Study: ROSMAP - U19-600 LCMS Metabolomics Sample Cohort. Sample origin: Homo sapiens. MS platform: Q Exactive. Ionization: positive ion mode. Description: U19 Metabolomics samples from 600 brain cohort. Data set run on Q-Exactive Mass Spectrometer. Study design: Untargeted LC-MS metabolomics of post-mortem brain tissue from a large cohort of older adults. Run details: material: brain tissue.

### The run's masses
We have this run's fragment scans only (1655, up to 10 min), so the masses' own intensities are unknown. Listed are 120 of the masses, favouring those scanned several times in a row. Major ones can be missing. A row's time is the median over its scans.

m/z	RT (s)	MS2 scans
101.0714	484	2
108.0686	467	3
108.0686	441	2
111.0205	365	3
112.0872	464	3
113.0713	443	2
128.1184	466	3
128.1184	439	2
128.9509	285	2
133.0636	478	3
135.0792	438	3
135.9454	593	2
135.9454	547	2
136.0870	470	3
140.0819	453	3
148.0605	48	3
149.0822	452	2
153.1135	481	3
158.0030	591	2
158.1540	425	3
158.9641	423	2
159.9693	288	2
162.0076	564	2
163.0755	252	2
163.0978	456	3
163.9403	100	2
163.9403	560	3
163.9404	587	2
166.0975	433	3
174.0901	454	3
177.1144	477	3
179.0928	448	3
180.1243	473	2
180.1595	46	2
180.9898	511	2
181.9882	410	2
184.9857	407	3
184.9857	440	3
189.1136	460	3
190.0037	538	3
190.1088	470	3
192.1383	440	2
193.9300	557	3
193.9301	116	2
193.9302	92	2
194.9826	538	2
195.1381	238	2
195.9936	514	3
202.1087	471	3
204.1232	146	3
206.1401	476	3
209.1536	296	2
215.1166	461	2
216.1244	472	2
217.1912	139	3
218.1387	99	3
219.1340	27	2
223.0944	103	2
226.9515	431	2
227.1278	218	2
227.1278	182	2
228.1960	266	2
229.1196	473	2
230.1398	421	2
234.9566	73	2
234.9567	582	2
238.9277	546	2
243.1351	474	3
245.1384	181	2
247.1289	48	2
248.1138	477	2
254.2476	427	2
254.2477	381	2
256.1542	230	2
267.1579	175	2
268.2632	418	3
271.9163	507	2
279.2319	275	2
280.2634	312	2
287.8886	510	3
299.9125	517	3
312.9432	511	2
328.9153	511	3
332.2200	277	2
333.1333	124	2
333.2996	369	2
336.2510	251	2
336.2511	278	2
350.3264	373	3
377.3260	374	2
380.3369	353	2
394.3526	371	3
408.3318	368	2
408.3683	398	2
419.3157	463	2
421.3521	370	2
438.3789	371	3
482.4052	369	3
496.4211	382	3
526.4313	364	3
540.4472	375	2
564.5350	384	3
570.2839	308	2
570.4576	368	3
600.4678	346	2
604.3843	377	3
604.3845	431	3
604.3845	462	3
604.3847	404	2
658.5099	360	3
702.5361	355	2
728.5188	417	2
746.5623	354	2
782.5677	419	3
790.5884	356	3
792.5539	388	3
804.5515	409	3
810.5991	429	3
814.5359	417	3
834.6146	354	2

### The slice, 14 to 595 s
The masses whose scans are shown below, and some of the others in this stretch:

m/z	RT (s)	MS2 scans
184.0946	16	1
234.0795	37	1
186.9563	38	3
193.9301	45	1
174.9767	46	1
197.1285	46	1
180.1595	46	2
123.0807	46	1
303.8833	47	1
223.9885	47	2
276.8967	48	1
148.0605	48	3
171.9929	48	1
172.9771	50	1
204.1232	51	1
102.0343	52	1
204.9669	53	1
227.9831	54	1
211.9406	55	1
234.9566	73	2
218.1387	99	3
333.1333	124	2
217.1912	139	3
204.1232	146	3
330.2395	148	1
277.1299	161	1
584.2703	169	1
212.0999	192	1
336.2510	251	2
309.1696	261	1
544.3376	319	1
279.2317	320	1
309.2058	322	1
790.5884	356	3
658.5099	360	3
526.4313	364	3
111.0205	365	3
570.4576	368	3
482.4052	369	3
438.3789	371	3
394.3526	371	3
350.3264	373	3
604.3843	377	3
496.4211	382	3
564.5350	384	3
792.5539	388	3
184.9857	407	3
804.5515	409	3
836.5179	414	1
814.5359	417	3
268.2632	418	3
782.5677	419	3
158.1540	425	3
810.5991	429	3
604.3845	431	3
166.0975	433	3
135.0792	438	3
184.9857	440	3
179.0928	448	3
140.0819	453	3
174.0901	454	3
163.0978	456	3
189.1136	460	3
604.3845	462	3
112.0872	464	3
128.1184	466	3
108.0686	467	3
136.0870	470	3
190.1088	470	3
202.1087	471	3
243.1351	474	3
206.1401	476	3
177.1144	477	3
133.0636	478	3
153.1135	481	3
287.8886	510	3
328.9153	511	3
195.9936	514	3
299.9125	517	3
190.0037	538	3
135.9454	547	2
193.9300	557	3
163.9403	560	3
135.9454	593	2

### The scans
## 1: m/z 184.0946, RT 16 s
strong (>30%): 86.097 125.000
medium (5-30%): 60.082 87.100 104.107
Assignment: Likely formula C7H15NO3 ([M+Na]+, ion C7H15NNaO3+). Another ion of the same compound would help confirm this. Confidence 0.85.

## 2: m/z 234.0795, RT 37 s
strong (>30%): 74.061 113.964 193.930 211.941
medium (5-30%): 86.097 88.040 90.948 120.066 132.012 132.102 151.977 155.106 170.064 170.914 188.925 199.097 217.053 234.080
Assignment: Neutral losses: CH2O2 + H2O to 170.064. By mass alone: 132.102 C6H14NO2+, 120.066 C4H10NO3+, 88.040 C3H6NO2+, 86.097 C5H12N+. Formula: undetermined. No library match.

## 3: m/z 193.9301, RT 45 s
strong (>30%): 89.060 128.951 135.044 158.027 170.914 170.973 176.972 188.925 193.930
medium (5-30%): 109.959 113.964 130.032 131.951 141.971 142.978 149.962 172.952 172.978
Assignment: Likely inorganic or metal-containing ion. Confidence 0.80.

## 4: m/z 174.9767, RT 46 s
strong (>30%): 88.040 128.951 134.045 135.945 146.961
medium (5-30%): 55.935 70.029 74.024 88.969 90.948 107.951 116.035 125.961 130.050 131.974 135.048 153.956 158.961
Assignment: Likely inorganic or metal-containing ion. Confidence 0.80.

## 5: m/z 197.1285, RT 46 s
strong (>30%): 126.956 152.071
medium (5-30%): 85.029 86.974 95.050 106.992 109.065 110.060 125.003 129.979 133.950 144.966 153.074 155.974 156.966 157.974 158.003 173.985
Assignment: Neutral losses: C2H7N to 152.071. Assigned product ions: 152.071 C8H10NO2+, 110.060 C6H8NO+, 109.065 C7H9O+, 95.050 C6H7O+, 85.029 C4H5O2+. Tentative composition C10H17N2O2+. Much of the strong signal is not assigned to this ion.

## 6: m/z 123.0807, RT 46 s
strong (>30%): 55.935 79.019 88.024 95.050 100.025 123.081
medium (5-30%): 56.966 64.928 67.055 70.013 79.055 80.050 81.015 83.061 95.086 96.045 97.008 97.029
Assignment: Neutral losses: CO to 95.086, C2H4 to 95.050. Fragment formulas: 95.050 C6H7O+, 79.019 C5H3O+. Likely formula C8H10O ([M+H]+, ion C8H11O+).

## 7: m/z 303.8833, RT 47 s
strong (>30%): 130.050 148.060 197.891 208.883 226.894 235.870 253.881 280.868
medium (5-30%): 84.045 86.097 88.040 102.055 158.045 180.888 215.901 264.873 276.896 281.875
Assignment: Likely inorganic or metal-containing ion. Confidence 0.80.

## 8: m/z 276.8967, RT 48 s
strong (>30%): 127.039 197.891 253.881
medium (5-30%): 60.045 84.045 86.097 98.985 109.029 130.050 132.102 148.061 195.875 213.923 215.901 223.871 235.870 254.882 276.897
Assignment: Likely inorganic or metal-containing ion. Confidence 0.80.

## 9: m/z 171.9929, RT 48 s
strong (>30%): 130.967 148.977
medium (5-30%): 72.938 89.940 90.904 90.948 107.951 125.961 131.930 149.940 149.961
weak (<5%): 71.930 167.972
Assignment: Likely inorganic or metal-containing ion. Confidence 0.80.

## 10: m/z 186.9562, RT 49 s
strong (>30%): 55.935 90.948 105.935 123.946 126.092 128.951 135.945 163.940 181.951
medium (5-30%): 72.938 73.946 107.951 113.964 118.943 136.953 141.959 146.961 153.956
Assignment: Likely inorganic or metal-containing ion. Confidence 0.80.

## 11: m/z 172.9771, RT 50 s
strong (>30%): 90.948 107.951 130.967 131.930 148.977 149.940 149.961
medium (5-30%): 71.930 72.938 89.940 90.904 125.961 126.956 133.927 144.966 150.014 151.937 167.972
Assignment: Likely inorganic or metal-containing ion. Confidence 0.80.

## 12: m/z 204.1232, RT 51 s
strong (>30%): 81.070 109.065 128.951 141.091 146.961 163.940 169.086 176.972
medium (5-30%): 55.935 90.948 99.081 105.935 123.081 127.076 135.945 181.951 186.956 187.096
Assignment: Neutral losses: NH3 to 187.096, H2O + NH3 to 169.086. Peaks explained: 169.086 C9H13O3+, 141.091 C8H13O2+. Likely formula C9H14O4 ([M+NH4]+, ion C9H18NO4+). Much of the strong signal is not assigned to this ion.

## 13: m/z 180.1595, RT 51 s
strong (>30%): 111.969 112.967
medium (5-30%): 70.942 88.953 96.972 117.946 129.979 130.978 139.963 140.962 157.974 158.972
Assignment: Likely inorganic or metal-containing ion. This scan alone may not settle the call. Confidence 0.78.

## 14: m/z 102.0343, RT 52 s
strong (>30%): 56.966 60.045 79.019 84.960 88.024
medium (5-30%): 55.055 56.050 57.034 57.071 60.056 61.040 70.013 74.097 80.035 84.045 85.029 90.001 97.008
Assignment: Formula: undetermined. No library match.

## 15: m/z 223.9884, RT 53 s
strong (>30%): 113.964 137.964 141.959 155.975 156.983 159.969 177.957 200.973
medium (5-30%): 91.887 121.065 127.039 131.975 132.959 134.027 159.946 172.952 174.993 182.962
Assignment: Likely inorganic or metal-containing ion. Confidence 0.80.

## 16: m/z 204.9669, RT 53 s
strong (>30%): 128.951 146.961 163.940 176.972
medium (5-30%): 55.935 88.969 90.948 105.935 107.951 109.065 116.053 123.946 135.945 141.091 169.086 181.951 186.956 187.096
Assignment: Likely inorganic or metal-containing ion. Confidence 0.80.

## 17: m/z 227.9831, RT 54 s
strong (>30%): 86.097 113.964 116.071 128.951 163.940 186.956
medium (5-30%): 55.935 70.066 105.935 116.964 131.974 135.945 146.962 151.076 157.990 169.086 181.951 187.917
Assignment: Likely inorganic or metal-containing ion. Confidence 0.80.

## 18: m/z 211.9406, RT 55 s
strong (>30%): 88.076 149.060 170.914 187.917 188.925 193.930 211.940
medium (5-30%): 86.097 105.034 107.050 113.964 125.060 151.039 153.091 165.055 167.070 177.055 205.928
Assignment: Likely inorganic or metal-containing ion. Confidence 0.80.

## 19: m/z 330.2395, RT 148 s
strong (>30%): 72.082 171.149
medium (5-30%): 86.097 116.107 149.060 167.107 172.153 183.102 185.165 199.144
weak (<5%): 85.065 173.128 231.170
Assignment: Assigned product ions: 199.144 C10H19N2O2+, 171.149 C9H19N2O+, 86.097 C5H12N+, 72.082 C4H10N+. Likely formula C16H31N3O4 ([M+H]+, ion C16H32N3O4+). Confidence 0.96.
Possible structures for C16H31N3O4 [M+H]+ (probability): Val-Val-Leu, CC(C)CC(NC(=O)C(NC(=O)C(N)C(C)C)C(C)C)C(=O)O: 29% | Val-Val-Ile, CCC(C)C(NC(=O)C(NC(=O)C(N)C(C)C)C(C)C)C(=O)O: 18% | other: 53%

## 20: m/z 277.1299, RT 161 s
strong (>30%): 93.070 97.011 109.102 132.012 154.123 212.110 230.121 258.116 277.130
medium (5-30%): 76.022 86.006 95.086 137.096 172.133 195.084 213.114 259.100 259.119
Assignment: Tentative composition C12H22NO4S+. The selected precursor is its M+1 isotope peak. Confidence 0.79.

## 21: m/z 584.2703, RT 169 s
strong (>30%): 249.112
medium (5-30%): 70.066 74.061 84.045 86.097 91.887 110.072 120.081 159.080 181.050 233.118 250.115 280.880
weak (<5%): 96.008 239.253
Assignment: Fragments: 249.112 C14H17O4+, 233.118 C14H17O3+, 181.050 C9H9O4+. Tentatively COc1cc(C2c3c(cc(OC)c(O)c3OC)CC(CO)C2COC2OC(C)C(O)C(O)C2O)cc(OC)c1O or a related isomer (C28H38O12, [M+NH4]+). Confidence 0.51.

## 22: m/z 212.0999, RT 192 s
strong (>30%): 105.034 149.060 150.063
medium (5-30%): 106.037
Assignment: Likely 2-(2-Hydroxyethoxy)ethyl benzoate, O=C(OCCOCCO)c1ccccc1 (C11H14O4, [M+H]+). Confidence 0.71. Likely class: Benzene and substituted derivatives. The selected precursor is its M+1 isotope peak.

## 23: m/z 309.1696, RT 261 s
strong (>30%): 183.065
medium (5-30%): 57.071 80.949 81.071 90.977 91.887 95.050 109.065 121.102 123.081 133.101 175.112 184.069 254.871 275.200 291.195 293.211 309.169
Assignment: Peaks explained: 183.065 C9H11O4+, 109.065 C7H9O+, 81.071 C6H9+, 57.071 C4H9+. Tentative composition C17H25O5+. Confidence 0.77.
Possible structures for C17H24O5 [M+H]+ (probability): Neovasinin, CCC(C)C=C(C)C1OCc2c(oc(=O)c(C)c2O)C1(C)O: 10% | other: 90%

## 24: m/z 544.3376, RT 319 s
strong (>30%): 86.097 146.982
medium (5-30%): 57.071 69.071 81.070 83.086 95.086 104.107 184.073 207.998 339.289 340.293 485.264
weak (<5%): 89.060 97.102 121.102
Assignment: Fragments: 485.264 C23H43NaO7P+, 339.289 C21H39O3+, 146.982 C2H5NaO4P+, 86.097 C5H12N+, 83.086 C6H11+, 69.071 C5H9+. [M+Na]+ of LPC 18:1, C26H52NO7P. Confidence 0.91.

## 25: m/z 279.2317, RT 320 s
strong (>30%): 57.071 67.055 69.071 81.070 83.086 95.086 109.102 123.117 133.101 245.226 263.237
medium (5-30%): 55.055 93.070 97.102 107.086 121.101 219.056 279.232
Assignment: Peaks explained: 109.102 C8H13+, 95.086 C7H11+, 83.086 C6H11+, 81.070 C6H9+, 67.055 C5H7+, 57.071 C4H9+. Composition C18H31O2+; not identified further. Confidence 1.00.

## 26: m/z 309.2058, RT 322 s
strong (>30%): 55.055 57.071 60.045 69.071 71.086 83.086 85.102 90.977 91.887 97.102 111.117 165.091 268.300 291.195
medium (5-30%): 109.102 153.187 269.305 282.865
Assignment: Fragments: 291.195 C18H27O3+, 111.117 C8H15+, 97.102 C7H13+, 83.086 C6H11+, 69.071 C5H9+, 57.071 C4H9+. Composition C18H29O4+; not identified further. Confidence 1.00.

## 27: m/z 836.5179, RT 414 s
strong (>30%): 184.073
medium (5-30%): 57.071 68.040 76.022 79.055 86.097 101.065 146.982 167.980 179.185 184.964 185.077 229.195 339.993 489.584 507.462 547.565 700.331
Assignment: By mass alone: 86.097 C5H12N+, 79.055 C6H7+. Formula: undetermined. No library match.

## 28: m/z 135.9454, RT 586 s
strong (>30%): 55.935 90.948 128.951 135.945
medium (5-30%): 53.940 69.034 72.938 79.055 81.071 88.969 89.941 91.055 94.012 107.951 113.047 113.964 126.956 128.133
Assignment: Likely inorganic or metal-containing ion. Confidence 0.80.

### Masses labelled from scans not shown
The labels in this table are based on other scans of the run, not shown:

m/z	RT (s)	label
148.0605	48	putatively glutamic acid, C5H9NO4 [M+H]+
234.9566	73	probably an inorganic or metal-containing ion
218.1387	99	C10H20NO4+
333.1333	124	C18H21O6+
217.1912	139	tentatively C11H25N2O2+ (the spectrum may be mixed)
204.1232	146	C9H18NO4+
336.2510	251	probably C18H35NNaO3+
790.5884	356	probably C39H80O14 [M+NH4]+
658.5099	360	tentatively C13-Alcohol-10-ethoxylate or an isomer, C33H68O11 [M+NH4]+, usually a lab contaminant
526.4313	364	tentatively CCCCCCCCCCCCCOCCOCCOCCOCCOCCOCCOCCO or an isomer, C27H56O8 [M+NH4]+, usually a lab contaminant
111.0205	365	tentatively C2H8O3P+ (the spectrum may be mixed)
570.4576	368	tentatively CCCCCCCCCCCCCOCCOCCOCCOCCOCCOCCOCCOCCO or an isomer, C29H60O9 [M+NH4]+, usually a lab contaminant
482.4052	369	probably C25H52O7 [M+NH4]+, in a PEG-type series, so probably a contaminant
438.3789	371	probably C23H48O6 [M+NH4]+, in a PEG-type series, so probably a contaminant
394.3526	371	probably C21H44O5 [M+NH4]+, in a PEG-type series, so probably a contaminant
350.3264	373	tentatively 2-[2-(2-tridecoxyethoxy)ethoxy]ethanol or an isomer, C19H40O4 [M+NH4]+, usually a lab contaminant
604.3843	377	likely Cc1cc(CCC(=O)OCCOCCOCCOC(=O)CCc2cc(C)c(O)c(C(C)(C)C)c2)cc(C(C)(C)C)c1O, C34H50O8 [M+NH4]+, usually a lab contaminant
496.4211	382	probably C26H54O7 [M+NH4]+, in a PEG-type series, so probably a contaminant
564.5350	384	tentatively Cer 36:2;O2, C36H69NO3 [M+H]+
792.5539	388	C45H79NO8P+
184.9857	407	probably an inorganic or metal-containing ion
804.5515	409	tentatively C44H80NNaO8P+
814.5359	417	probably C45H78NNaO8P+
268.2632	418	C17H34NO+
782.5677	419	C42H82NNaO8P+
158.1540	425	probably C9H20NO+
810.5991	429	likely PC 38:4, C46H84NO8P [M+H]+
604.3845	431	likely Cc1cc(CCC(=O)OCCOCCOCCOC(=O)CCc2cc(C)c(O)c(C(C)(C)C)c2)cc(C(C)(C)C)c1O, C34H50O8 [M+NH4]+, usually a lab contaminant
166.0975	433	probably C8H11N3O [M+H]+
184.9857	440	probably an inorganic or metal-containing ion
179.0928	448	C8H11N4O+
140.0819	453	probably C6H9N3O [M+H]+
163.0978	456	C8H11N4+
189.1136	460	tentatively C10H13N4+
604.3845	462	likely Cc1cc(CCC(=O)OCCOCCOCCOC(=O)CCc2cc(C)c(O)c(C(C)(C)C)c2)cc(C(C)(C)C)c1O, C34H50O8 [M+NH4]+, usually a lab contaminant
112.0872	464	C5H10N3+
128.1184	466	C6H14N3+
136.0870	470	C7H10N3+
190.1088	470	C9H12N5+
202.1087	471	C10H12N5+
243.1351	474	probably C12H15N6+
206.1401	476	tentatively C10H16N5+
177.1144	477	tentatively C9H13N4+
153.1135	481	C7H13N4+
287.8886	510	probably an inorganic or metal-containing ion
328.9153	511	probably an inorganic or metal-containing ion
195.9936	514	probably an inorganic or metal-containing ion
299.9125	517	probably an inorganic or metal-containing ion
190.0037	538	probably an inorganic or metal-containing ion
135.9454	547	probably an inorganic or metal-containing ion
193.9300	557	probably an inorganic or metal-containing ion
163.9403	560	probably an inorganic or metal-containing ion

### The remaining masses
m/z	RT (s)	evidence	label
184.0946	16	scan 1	probably C7H15NO3 [M+Na]+
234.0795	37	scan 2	unassigned
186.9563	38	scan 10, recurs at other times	probably an inorganic or metal-containing ion (perhaps background, or a peak's tail)
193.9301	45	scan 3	probably an inorganic or metal-containing ion
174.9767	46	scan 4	probably an inorganic or metal-containing ion
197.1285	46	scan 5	tentatively C10H17N2O2+ (the spectrum may be mixed)
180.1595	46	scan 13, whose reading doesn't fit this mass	unassigned
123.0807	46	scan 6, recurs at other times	probably C8H10O [M+H]+ (perhaps background, or a peak's tail)
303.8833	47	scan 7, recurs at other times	probably an inorganic or metal-containing ion (perhaps background, or a peak's tail)
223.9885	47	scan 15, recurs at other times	probably an inorganic or metal-containing ion (perhaps background, or a peak's tail)
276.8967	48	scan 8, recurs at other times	probably an inorganic or metal-containing ion (perhaps background, or a peak's tail)
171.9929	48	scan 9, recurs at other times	probably an inorganic or metal-containing ion (perhaps background, or a peak's tail)
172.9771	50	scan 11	probably an inorganic or metal-containing ion
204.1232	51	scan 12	probably C9H14O4 [M+NH4]+ (the spectrum may be mixed)
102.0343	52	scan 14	unassigned
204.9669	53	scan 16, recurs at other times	probably an inorganic or metal-containing ion (perhaps background, or a peak's tail)
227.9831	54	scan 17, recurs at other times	probably an inorganic or metal-containing ion (perhaps background, or a peak's tail)
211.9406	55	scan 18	probably an inorganic or metal-containing ion
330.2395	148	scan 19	probably C16H31N3O4 [M+H]+
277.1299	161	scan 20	perhaps an isotope peak of C12H22NO4S+
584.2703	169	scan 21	tentatively COc1cc(C2c3c(cc(OC)c(O)c3OC)CC(CO)C2COC2OC(C)C(O)C(O)C2O)cc(OC)c1O or an isomer, C28H38O12 [M+NH4]+
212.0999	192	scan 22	perhaps an isotope peak of C11H15O4+
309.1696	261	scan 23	tentatively C17H25O5+
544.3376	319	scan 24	LPC 18:1, C26H52NO7P [M+Na]+
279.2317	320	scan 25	C18H31O2+
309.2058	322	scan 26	C18H29O4+
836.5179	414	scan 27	unassigned
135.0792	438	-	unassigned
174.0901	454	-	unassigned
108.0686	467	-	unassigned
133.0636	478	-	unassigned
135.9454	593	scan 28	probably an inorganic or metal-containing ion